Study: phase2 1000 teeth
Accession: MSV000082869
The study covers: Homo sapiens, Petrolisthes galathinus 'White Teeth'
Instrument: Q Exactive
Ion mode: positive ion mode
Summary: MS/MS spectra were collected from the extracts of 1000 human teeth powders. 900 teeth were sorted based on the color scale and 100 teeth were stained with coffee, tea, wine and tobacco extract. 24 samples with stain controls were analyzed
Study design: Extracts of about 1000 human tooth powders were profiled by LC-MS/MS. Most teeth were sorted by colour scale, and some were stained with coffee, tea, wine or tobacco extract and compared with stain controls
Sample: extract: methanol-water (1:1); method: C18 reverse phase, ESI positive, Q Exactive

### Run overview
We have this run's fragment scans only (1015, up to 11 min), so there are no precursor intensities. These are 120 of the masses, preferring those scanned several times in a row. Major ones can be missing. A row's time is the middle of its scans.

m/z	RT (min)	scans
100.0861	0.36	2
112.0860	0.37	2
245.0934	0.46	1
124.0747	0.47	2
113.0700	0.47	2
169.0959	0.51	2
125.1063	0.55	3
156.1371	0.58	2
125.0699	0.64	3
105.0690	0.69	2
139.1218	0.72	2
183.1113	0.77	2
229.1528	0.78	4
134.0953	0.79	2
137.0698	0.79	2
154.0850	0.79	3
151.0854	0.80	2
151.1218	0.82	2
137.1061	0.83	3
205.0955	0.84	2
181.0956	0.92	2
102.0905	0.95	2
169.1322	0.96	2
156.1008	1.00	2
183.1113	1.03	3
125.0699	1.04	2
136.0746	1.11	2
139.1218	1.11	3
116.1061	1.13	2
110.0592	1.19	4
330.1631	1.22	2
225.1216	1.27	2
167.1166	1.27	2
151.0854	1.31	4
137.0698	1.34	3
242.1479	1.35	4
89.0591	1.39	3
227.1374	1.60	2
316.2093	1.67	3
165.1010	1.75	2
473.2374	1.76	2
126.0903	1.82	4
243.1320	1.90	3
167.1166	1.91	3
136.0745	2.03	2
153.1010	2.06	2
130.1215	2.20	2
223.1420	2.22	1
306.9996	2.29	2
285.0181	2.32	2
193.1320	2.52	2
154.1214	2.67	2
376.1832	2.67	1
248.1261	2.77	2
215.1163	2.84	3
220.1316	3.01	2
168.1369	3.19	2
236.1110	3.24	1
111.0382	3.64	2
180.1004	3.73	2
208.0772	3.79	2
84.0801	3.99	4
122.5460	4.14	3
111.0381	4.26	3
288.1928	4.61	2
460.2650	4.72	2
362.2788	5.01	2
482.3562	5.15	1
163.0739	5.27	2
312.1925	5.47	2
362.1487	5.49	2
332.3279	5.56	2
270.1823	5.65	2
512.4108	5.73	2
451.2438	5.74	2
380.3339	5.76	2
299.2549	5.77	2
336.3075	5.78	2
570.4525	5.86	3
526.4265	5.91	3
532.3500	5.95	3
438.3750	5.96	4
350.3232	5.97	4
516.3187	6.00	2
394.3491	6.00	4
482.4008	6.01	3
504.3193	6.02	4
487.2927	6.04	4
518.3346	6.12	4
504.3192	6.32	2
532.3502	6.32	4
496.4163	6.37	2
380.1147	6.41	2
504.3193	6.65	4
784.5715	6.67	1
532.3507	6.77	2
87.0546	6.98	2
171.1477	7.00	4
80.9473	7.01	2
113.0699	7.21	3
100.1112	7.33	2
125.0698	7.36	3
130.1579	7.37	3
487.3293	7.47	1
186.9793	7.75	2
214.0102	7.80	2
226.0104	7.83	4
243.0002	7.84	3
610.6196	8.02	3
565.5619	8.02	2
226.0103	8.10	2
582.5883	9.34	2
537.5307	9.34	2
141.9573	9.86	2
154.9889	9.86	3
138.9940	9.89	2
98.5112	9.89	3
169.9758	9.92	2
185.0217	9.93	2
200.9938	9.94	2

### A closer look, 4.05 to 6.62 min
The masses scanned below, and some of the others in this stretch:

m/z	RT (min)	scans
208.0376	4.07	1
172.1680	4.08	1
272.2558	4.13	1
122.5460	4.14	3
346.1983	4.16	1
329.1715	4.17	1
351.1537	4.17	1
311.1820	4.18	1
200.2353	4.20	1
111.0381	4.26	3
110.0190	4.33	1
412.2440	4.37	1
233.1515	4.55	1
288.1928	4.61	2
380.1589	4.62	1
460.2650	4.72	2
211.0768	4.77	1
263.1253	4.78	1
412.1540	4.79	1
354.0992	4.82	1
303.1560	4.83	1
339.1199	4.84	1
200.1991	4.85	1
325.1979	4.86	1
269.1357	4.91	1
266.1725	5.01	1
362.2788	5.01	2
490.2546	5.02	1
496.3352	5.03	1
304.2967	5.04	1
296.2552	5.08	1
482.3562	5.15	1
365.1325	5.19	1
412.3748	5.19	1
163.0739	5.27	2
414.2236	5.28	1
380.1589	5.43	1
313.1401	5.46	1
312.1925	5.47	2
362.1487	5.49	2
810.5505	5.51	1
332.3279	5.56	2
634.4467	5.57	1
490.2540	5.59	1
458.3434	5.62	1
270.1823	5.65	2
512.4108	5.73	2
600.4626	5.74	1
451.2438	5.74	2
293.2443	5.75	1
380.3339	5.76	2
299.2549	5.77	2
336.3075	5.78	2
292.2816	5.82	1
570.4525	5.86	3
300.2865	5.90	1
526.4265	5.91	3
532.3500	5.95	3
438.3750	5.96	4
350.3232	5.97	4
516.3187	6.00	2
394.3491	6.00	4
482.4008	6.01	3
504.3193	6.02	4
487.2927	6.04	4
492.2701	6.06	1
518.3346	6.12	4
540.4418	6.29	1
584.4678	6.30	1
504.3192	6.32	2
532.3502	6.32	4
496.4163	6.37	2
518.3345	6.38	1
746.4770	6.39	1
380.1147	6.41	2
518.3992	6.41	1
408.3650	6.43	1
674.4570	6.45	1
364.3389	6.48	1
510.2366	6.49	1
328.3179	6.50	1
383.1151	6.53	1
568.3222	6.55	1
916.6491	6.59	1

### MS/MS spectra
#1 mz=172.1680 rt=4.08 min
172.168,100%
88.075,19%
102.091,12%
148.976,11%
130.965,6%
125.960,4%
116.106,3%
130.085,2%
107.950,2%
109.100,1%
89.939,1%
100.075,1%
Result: Ion C10H22NO+, likely [M+H]+ of C10H21NO; structure open. (p = 0.99).
Assigned peaks:
  88.075 C4H10NO+ (C6H12 lost)
  102.091 C5H12NO+ (C5H10 lost)
  109.100 C8H13+
  116.106 C6H14NO+ (C4H8 lost)
  172.168 C10H22NO+ precursor
Chance of each structure for C10H21NO [M+H]+:
  Decanamide, CCCCCCCCCC(N)=O: 0.12
  N,N-Dimethyloctanamide, CCCCCCCC(=O)N(C)C: 0.07
  something else: 0.81

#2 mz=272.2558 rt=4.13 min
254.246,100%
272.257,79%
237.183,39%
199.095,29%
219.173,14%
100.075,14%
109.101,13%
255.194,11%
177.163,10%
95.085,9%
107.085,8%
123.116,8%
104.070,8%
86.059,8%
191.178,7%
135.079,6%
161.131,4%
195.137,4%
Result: Ion C16H34NO2+, likely [M+H]+ of C16H33NO2; structure open. (p = 0.93).
Assigned peaks:
  86.059 C4H8NO+ (C12H26O lost)
  95.085 C7H11+
  100.075 C5H10NO+ (C11H24O lost)
  104.070 C4H10NO2+ (C12H24 lost)
  107.085 C8H11+
  109.101 C8H13+
  123.116 C9H15+
  177.163 C13H21+
  191.178 C14H23+
  254.246 C16H32NO+ (H2O lost)
  272.257 C16H34NO2+ precursor

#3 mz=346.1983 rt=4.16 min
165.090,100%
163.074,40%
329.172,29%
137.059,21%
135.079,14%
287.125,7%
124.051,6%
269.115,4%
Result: Ion formula C20H28NO4+; adduct and structure open. (p = 1.00).
Assigned peaks:
  135.079 C9H11O+
  137.059 C8H9O2+
  163.074 C10H11O2+ (C10H17NO2 lost)
  165.090 C10H13O2+ (C10H15NO2 lost)
  287.125 C17H19O4+ (C3H9N lost)
  329.172 C20H25O4+ (NH3 lost)

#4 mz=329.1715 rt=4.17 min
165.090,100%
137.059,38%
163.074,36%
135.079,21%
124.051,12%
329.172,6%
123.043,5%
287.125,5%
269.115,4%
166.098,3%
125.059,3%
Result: Ion formula C20H25O4+; adduct and structure open. (p = 1.00).
Assigned peaks:
  123.043 C7H7O2+
  124.051 C7H8O2+•
  135.079 C9H11O+ (C11H14O3 lost)
  137.059 C8H9O2+ (C12H16O2 lost)
  163.074 C10H11O2+ (C10H14O2 lost)
  165.090 C10H13O2+ (C10H12O2 lost)
  269.115 C17H17O3+ (C3H8O lost)
  287.125 C17H19O4+ (C3H6 lost)
  329.172 C20H25O4+ precursor

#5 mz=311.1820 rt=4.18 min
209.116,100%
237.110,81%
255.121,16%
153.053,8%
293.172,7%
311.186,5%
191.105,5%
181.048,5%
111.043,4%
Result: Ion formula probably C17H27O5+. (p = 0.83).
Assigned peaks:
  153.053 C8H9O3+ (C9H18O2 lost)
  181.048 C9H9O4+ (C8H18O lost)
  191.105 C12H15O2+ (C5H12O3 lost)
  209.116 C12H17O3+ (C5H10O2 lost)
  237.110 C13H17O4+ (C4H10O lost)
  255.121 C13H19O5+ (C4H8 lost)
  293.172 C17H25O4+ (H2O lost)
  311.186 C17H27O5+ precursor

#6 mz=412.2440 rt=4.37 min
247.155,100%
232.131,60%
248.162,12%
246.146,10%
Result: Ion C25H34NO4+, likely [M+H]+ of C25H33NO4; structure open. (p = 0.74).
Assigned peaks:
  232.131 C14H18NO2+ (C11H16O2 lost)
  246.146 C15H20NO2+ (C10H14O2 lost)
  247.155 C15H21NO2+•
  248.162 C15H22NO2+ (C10H12O2 lost)
Chance of each structure for C25H33NO4 [M+H]+:
  Etorphine, CCCC(C)(O)C1CC23C=CC1(OC)C1Oc4c(O)ccc5c4C12CCN(C)C3C5: 0.18
  something else: 0.82

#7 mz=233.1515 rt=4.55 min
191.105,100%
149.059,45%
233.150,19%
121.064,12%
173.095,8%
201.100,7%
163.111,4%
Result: Ion formula C15H21O2+; adduct and structure open. (p = 1.00).
Assigned peaks:
  121.064 C8H9O+ (C7H12O lost)
  149.059 C9H9O2+ (C6H12 lost)
  163.111 C11H15O+ (C4H6O lost)
  173.095 C12H13O+ (C3H8O lost)
  191.105 C12H15O2+ (C3H6 lost)
  233.150 C15H21O2+ precursor

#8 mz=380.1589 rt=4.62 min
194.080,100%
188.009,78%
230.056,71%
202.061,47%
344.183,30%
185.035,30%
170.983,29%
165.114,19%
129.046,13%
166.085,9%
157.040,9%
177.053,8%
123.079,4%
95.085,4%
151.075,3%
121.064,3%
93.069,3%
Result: Candidate ion formulas, none certain: C19H27NO5P+ 0.35; C20H27ClNO4+ 0.08. Mass differences fit HCl to 344.183.

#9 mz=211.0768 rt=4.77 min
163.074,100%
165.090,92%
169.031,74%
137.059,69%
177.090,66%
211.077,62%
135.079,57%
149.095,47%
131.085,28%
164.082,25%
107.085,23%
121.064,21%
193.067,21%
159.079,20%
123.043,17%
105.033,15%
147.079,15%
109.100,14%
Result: Ion formula C11H15O2S+; adduct and structure open. (p = 1.00).
Assigned peaks:
  105.033 C7H5O+ (C4H10OS lost)
  107.085 C8H11+ (C3H4O2S lost)
  109.100 C8H13+ (C3H2O2S lost)
  121.064 C8H9O+ (C3H6OS lost)
  123.043 C7H7O2+ (C4H8S lost)
  131.085 C10H11+ (CH4O2S lost)
  135.079 C9H11O+ (C2H4OS lost)
  137.059 C8H9O2+ (C3H6S lost)
  147.079 C10H11O+ (CH4OS lost)
  149.095 C10H13O+ (CH2OS lost)
  159.079 C11H11O+
  163.074 C10H11O2+ (CH4S lost)
  164.082 C10H12O2+•
  165.090 C10H13O2+ (CH2S lost)
  169.031 C8H9O2S+ (C3H6 lost)
  177.090 C11H13O2+ (H2S lost)
  193.067 C11H13OS+ (H2O lost)
  211.077 C11H15O2S+ precursor

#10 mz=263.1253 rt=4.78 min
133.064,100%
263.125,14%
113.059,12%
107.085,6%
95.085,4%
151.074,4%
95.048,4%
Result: Ion formula C15H19O4+; adduct and structure open. (p = 1.00). Likely class: Benzene and substituted derivatives.
Assigned peaks:
  95.085 C7H11+ (C8H8O4 lost)
  107.085 C8H11+ (C7H8O4 lost)
  113.059 C6H9O2+ (C9H10O2 lost)
  133.064 C9H9O+ (C6H10O3 lost)
  151.074 C9H11O2+ (C6H8O2 lost)
  263.125 C15H19O4+ precursor

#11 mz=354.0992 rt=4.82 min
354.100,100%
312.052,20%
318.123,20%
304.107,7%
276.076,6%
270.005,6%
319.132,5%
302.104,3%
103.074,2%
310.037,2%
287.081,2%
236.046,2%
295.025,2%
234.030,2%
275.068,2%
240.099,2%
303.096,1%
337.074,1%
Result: Ion C18H22Cl2NO2+, likely [M+H]+ of C18H21Cl2NO2; structure open. (p = 0.79).
Assigned peaks:
  103.074 C5H11O2+
  234.030 C12H9ClNO2+ (C6H13Cl lost)
  236.046 C12H11ClNO2+ (C6H11Cl lost)
  270.005 C12H10Cl2NO2+ (C6H12 lost)
  276.076 C15H15ClNO2+ (C3H7Cl lost)
  287.081 C14H19Cl2NO+•
  295.025 C15H13Cl2O2+ (C3H9N lost)
  304.107 C17H19ClNO2+ (CH3Cl lost)
  310.037 C15H14Cl2NO2+ (C3H8 lost)
  312.052 C15H16Cl2NO2+ (C3H6 lost)
  318.123 C18H21ClNO2+ (HCl lost)
  319.132 C18H22ClNO2+•
  337.074 C18H19Cl2O2+ (NH3 lost)
  354.100 C18H22Cl2NO2+ precursor

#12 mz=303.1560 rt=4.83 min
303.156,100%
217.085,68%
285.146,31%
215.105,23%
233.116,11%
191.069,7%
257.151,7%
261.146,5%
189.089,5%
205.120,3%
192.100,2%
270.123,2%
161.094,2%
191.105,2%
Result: Ion formula C18H23O4+; adduct and structure open. (p = 1.00).
Assigned peaks:
  189.089 C12H13O2+ (C6H10O2 lost)
  191.069 C11H11O3+ (C7H12O lost)
  215.105 C14H15O2+ (C4H8O2 lost)
  217.085 C13H13O3+ (C5H10O lost)
  233.116 C14H17O3+ (C4H6O lost)
  257.151 C17H21O2+ (CH2O2 lost)
  261.146 C16H21O3+ (C2H2O lost)
  285.146 C18H21O3+ (H2O lost)
  303.156 C18H23O4+ precursor

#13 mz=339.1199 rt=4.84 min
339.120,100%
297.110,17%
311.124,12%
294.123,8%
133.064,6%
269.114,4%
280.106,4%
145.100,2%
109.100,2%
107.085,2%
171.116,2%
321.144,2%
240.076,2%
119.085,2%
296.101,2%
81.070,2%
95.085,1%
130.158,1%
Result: Ion formula C20H19O5+; adduct and structure open. (p = 0.99).
Assigned peaks:
  81.070 C6H9+
  95.085 C7H11+
  107.085 C8H11+
  109.100 C8H13+
  119.085 C9H11+
  133.064 C9H9O+
  145.100 C11H13+ (C9H6O5 lost)
  171.116 C13H15+ (C7H4O5 lost)
  240.076 C15H12O3+•
  269.114 C17H17O3+ (C3H2O2 lost)
  280.106 C18H16O3+•
  294.123 C19H18O3+•
  297.110 C18H17O4+ (C2H2O lost)
  339.120 C20H19O5+ precursor

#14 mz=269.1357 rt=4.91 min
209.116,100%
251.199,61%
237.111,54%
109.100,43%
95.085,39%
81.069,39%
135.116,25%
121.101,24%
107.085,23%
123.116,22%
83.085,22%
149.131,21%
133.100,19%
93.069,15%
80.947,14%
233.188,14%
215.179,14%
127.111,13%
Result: Ion C14H21O5+, likely [M+H]+ of C14H20O5; structure open. (p = 0.97).
Assigned peaks:
  81.069 C6H9+ (C8H12O5 lost)
  83.085 C6H11+ (C8H10O5 lost)
  93.069 C7H9+ (C7H12O5 lost)
  95.085 C7H11+ (C7H10O5 lost)
  107.085 C8H11+ (C6H10O5 lost)
  109.100 C8H13+ (C6H8O5 lost)
  121.101 C9H13+ (C5H8O5 lost)
  123.116 C9H15+ (C5H6O5 lost)
  127.111 C8H15O+ (C6H6O4 lost)
  133.100 C10H13+ (C4H8O5 lost)
  135.116 C10H15+ (C4H6O5 lost)
  149.131 C11H17+ (C3H4O5 lost)
  209.116 C12H17O3+ (C2H4O2 lost)
  237.111 C13H17O4+ (CH4O lost)

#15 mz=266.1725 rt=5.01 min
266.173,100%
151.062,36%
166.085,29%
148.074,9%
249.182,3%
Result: Ion C15H24NO3+, likely [M+H]+ of C15H23NO3; structure open. (p = 1.00). Likely class: Benzene and substituted derivatives.
Assigned peaks:
  148.074 C9H10NO+ (C6H14O2 lost)
  151.062 C8H9NO2+•
  166.085 C9H12NO2+ (C6H12O lost)
  266.173 C15H24NO3+ precursor
Chance of each structure for C15H23NO3 [M+H]+:
  2-butoxyethyl 4-(dimethylamino)benzoate, CCCCOCCOC(=O)c1ccc(N(C)C)cc1: 0.46
  6-hydroxyhexyl 4-(dimethylamino)benzoate, CN(C)c1ccc(C(=O)OCCCCCCO)cc1: 0.23
  something else: 0.31

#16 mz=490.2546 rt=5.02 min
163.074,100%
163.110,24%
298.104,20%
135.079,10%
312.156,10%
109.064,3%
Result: Candidate ion formulas, none certain: C30H36NO5+ 0.86. Under C30H36NO5+: assigned product ions: 312.156 C19H22NO3+, 298.104 C17H16NO4+, 163.110 C11H15O+, 163.074 C10H11O2+, 135.079 C9H11O+.

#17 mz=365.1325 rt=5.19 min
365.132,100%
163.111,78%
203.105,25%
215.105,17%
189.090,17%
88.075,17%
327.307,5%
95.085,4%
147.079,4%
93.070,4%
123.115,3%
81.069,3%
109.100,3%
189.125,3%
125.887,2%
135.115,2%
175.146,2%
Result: Ion formula probably C20H22NaO5+. A better scan would help confirm this. (p = 0.71).
Assigned peaks:
  81.069 C6H9+
  93.070 C7H9+
  95.085 C7H11+
  109.100 C8H13+
  123.115 C9H15+
  147.079 C10H11O+
  163.111 C11H15O+
  189.090 C12H13O2+ (C8H9NaO3 lost)
  189.125 C13H17O+ (C7H5NaO4 lost)
  203.105 C13H15O2+ (C7H7NaO3 lost)
  215.105 C14H15O2+ (C6H7NaO3 lost)
  365.132 C20H22NaO5+ precursor

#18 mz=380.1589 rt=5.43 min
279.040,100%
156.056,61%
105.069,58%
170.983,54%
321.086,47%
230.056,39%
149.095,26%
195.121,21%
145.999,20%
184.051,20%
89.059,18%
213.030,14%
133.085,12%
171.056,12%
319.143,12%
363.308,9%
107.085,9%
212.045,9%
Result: Ion formula C20H27ClNO4+; adduct and structure open. This ion alone may not settle the call. (p = 0.93).
Assigned peaks:
  105.069 C8H9+
  107.085 C8H11+
  145.999 C5H5ClNO2+
  149.095 C10H13O+
  156.056 C8H11ClN+
  170.983 C7H4ClO3+
  171.056 C9H12ClO+
  184.051 C9H11ClNO+ (C11H16O3 lost)
  212.045 C10H11ClNO2+ (C10H16O2 lost)
  213.030 C10H10ClO3+ (C10H17NO lost)
  230.056 C10H13ClNO3+ (C10H14O lost)
  279.040 C14H12ClO4+ (C6H15N lost)
  319.143 C19H24ClO2+ (CH3NO2 lost)
  321.086 C17H18ClO4+ (C3H9N lost)

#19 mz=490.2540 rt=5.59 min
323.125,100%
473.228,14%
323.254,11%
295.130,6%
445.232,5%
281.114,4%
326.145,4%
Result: Ion formula probably C30H36NO5+. (p = 0.68).
Assigned peaks:
  295.130 C19H19O3+ (C11H17NO2 lost)
  323.125 C20H19O4+ (C10H17NO lost)
  445.232 C29H33O4+ (CH3NO lost)
  473.228 C30H33O5+ (NH3 lost)

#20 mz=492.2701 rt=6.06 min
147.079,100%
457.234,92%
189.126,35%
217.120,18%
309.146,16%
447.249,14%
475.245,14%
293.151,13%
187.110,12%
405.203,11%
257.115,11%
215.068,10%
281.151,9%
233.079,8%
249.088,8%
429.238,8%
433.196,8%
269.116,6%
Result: Ion C30H38NO5+, likely [M+NH4]+ of C30H34O5; structure open. (p = 0.91).
Assigned peaks:
  147.079 C10H11O+
  187.110 C13H15O+
  189.126 C13H17O+
  215.068 C13H11O3+
  217.120 C14H17O2+
  233.079 C13H13O4+
  249.088 C17H13O2+
  257.115 C16H17O3+
  269.116 C17H17O3+
  281.151 C19H21O2+
  293.151 C20H21O2+ (C10H17NO3 lost)
  309.146 C20H21O3+ (C10H17NO2 lost)
  405.203 C26H29O4+ (C4H9NO lost)
  429.238 C29H33O3+ (CH5NO2 lost)
  433.196 C27H29O5+ (C3H9N lost)
  447.249 C29H35O4+ (CH3NO lost)
  457.234 C30H33O4+ (H2O + NH3 lost)
  475.245 C30H35O5+ (NH3 lost)

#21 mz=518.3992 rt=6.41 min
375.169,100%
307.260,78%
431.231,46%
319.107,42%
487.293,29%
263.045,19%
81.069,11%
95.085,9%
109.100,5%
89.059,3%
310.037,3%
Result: Ion formula C26H57NNaO7+; adduct and structure open. This ion alone may not settle the call. Some main peaks are unassigned, so the spectrum may be mixed.

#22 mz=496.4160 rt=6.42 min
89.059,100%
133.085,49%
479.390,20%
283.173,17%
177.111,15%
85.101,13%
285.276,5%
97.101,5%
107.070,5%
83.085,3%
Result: [M+NH4]+ of C26H54O7; a weak lead is 3,6,9,12,15,18-Hexaoxadotriacontan-1-ol, CCCCCCCCCCCCCCOCCOCCOCCOCCOCCOCCO or something close to it. (p = 0.56). Likely class: Organooxygen compounds.
Assigned peaks:
  85.101 C6H13+
  97.101 C7H13+
  107.070 C4H11O3+
  283.173 C12H27O7+
  479.390 C26H55O7+ (NH3 lost)

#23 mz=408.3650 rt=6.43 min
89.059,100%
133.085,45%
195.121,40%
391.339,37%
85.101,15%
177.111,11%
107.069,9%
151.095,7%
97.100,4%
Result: [M+NH4]+ of C22H46O5; a weak lead is 2-[2-[2-(2-tetradecoxyethoxy)ethoxy]ethoxy]ethanol, CCCCCCCCCCCCCCOCCOCCOCCOCCO or something close to it. (p = 0.69). Likely class: Organooxygen compounds.
Assigned peaks:
  85.101 C6H13+
  107.069 C4H11O3+
  151.095 C6H15O4+
  195.121 C8H19O5+
  391.339 C22H47O5+ (NH3 lost)

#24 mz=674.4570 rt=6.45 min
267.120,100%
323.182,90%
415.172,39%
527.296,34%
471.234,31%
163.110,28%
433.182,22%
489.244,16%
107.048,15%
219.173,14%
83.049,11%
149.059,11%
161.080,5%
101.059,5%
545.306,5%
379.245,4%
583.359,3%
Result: Likely CC(C)(C)c1cc(CCC(=O)OCC(CO)(CO)COC(=O)CCc2cc(C(C)(C)C)c(O)c(C(C)(C)C)c2)cc(C(C)(C)C)c1O (C39H60O8, [M+NH4]+). (p = 0.77). Likely class: Benzene and substituted derivatives.
Assigned peaks:
  83.049 C5H7O+
  101.059 C5H9O2+
  107.048 C7H7O+ hydroxybenzyl
  149.059 C9H9O2+
  161.080 C7H13O4+
  163.110 C11H15O+
  219.173 C15H23O+
  267.120 C14H19O5+
  323.182 C18H27O5+
  379.245 C22H35O5+
  433.182 C23H29O8+
  489.244 C27H37O8+ (C12H27N lost)
  545.306 C31H45O8+ (C8H19N lost)
Chance of each structure for C39H60O8 [M+NH4]+:
  CC(C)(C)c1cc(CCC(=O)OCC(CO)(CO)COC(=O)CCc2cc(C(C)(C)C)c(O)c(C(C)(C)C)c2)cc(C(C)(C)C)c1O: 0.77
  something else: 0.23

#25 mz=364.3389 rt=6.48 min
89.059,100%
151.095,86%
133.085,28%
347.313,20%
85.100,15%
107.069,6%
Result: [M+NH4]+ of C20H42O4; a weak lead is 2-[2-(2-tetradecoxyethoxy)ethoxy]ethanol, CCCCCCCCCCCCCCOCCOCCOCCO or something close to it. (p = 0.61). Likely class: Organooxygen compounds.
Assigned peaks:
  85.100 C6H13+
  107.069 C4H11O3+
  151.095 C6H15O4+
  347.313 C20H43O4+ (NH3 lost)

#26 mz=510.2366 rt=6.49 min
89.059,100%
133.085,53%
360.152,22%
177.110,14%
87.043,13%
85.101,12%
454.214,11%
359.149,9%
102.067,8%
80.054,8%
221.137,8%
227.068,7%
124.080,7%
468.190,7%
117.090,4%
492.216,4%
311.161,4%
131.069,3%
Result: By mass alone: 133.085 C6H13O3+, 89.059 C4H9O2+, 87.043 C4H7O2+, 85.101 C6H13+. Commonly read as 133.085 (polyethylene glycol unit), 89.059 (polyethylene glycol unit), though other structures fit.

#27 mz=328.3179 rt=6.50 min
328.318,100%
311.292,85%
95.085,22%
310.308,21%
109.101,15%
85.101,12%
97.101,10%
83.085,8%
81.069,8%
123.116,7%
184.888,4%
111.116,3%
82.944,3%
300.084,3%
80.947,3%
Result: Likely NAE 18:0, CCCCCCCCCCCCCCCCCC(=O)NCCO or a close isomer (C20H41NO2, [M+H]+). (p = 0.82). Likely class: Organonitrogen compounds.
Assigned peaks:
  81.069 C6H9+
  83.085 C6H11+
  85.101 C6H13+
  95.085 C7H11+
  97.101 C7H13+
  109.101 C8H13+
  123.116 C9H15+
  310.308 C20H40NO+ (H2O lost)
  311.292 C20H39O2+ (NH3 lost)
  328.318 C20H42NO2+ precursor

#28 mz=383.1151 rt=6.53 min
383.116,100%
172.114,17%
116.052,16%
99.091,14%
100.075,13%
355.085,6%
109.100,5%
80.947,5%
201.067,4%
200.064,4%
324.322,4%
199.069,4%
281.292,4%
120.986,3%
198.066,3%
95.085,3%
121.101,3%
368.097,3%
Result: Mass differences fit C2H4 to 355.085. By mass alone: 121.101 C9H13+, 109.100 C8H13+, 100.075 C5H10NO+, 99.091 C5H11N2+, 95.085 C7H11+.

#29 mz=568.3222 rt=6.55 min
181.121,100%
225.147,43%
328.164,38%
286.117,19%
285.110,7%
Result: Candidate ion formulas, none certain: C33H46NO7+ 0.83. Under C33H46NO7+: peaks explained: 285.110 C17H17O4+, 225.147 C13H21O3+, 181.121 C11H17O2+.

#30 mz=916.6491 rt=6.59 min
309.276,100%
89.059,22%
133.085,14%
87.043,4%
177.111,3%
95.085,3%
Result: Likely CCCCCCCCC=CCCCCCCCC(=O)OCCOCCOCCOCCOCCOCCOCCOCCOCCOCCOCCOCCOCCOCCO or a close isomer (C46H90O16, [M+NH4]+). (p = 0.75).
Assigned peaks:
  89.059 C4H9O2+
  133.085 C6H13O3+
  309.276 C20H37O2+

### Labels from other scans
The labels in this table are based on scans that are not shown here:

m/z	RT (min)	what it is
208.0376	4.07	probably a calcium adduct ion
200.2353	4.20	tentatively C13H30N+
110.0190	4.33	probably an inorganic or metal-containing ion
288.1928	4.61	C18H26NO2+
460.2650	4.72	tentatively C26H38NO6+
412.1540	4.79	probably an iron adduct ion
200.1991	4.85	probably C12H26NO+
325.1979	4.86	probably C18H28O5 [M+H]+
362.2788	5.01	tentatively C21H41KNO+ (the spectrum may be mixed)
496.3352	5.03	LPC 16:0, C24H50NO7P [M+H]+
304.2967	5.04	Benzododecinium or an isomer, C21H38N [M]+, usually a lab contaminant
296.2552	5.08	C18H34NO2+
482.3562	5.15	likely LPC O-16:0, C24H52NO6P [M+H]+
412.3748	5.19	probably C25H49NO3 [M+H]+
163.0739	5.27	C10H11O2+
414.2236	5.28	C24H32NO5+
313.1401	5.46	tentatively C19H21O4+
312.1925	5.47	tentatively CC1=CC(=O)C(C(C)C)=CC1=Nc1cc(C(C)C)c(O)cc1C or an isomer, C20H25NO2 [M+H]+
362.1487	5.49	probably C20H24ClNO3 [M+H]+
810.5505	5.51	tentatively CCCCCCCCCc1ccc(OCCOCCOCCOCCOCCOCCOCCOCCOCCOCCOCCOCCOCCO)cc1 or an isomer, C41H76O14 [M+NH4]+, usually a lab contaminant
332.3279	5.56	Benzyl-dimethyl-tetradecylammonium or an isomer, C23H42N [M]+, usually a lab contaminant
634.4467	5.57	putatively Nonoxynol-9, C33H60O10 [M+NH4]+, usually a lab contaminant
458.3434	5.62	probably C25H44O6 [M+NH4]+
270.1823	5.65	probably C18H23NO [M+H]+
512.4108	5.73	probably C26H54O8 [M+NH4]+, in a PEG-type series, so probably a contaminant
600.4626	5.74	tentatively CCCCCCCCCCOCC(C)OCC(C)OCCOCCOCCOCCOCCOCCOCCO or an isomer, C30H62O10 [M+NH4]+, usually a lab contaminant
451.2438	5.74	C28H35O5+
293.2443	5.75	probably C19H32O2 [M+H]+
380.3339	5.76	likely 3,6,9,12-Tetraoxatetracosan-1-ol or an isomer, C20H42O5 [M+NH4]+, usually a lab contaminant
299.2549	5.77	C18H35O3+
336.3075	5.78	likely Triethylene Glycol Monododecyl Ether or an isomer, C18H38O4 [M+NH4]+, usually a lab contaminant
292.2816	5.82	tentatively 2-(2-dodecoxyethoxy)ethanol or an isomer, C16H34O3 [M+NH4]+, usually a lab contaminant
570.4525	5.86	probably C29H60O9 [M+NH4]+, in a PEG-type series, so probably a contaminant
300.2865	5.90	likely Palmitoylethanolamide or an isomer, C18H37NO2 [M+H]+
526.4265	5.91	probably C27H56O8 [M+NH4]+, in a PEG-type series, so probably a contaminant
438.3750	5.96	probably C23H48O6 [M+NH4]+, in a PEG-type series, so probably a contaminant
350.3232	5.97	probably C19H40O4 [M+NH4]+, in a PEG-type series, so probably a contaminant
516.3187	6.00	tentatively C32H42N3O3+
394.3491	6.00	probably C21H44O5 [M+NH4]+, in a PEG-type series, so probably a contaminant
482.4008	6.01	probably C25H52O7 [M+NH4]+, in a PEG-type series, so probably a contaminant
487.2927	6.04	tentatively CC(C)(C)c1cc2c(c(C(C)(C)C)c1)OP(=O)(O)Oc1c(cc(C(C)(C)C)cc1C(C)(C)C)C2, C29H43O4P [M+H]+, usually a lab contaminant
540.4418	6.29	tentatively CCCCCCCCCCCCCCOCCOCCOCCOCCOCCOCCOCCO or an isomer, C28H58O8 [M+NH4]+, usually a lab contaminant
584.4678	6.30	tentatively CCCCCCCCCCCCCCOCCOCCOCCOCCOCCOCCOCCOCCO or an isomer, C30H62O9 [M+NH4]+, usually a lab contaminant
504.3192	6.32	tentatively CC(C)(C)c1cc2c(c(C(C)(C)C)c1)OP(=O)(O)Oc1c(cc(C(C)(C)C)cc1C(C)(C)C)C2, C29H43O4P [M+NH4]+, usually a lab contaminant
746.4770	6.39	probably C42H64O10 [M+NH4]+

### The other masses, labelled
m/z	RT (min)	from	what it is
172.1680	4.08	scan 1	probably C10H21NO [M+H]+
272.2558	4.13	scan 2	probably C16H33NO2 [M+H]+
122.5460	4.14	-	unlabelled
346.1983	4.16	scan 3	C20H28NO4+
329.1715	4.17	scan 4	C20H25O4+
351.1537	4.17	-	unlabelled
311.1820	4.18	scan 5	tentatively C17H27O5+
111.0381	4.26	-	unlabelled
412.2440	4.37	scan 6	probably C25H33NO4 [M+H]+
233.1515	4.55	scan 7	C15H21O2+
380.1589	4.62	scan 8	unlabelled
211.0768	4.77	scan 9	C11H15O2S+
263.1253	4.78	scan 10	C15H19O4+
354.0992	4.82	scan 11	probably C18H21Cl2NO2 [M+H]+
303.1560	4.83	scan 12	C18H23O4+
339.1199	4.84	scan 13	C20H19O5+
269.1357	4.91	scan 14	probably C14H20O5 [M+H]+
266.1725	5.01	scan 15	probably C15H23NO3 [M+H]+
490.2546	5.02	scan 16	unlabelled
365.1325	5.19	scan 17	tentatively C20H22NaO5+
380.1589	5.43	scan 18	probably C20H27ClNO4+
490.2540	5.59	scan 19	tentatively C30H36NO5+
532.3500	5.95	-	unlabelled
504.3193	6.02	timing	probably [M+NH4]+ of the molecule that gives 487.2927 (C29H43O4P), usually a lab contaminant
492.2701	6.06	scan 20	probably C30H34O5 [M+NH4]+
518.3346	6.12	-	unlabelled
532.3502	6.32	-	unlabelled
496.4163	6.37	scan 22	tentatively 3,6,9,12,15,18-Hexaoxadotriacontan-1-ol or an isomer, C26H54O7 [M+NH4]+, usually a lab contaminant
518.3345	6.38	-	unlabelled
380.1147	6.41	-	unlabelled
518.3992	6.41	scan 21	probably C26H57NNaO7+ (the spectrum may be mixed), in a PEG-type series, so probably a contaminant
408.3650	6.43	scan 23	tentatively 2-[2-[2-(2-tetradecoxyethoxy)ethoxy]ethoxy]ethanol or an isomer, C22H46O5 [M+NH4]+, usually a lab contaminant
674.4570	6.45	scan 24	likely CC(C)(C)c1cc(CCC(=O)OCC(CO)(CO)COC(=O)CCc2cc(C(C)(C)C)c(O)c(C(C)(C)C)c2)cc(C(C)(C)C)c1O, C39H60O8 [M+NH4]+, usually a lab contaminant
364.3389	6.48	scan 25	tentatively 2-[2-(2-tetradecoxyethoxy)ethoxy]ethanol or an isomer, C20H42O4 [M+NH4]+, usually a lab contaminant
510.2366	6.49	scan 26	unlabelled
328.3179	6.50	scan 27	likely NAE 18:0 or an isomer, C20H41NO2 [M+H]+
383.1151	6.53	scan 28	unlabelled
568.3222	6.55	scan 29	unlabelled
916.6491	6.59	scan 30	likely CCCCCCCCC=CCCCCCCCC(=O)OCCOCCOCCOCCOCCOCCOCCOCCOCCOCCOCCOCCOCCOCCO or an isomer, C46H90O16 [M+NH4]+, usually a lab contaminant

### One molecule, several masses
- At 6.04 min, 2 masses probably come from one molecule, tentatively CC(C)(C)c1cc2c(c(C(C)(C)C)c1)OP(=O)(O)Oc1c(cc(C(C)(C)C)cc1C(C)(C)C)C2 (C29H43O4P), usually a lab contaminant: 487.2927 [M+H]+ and 504.3193 [M+NH4]+.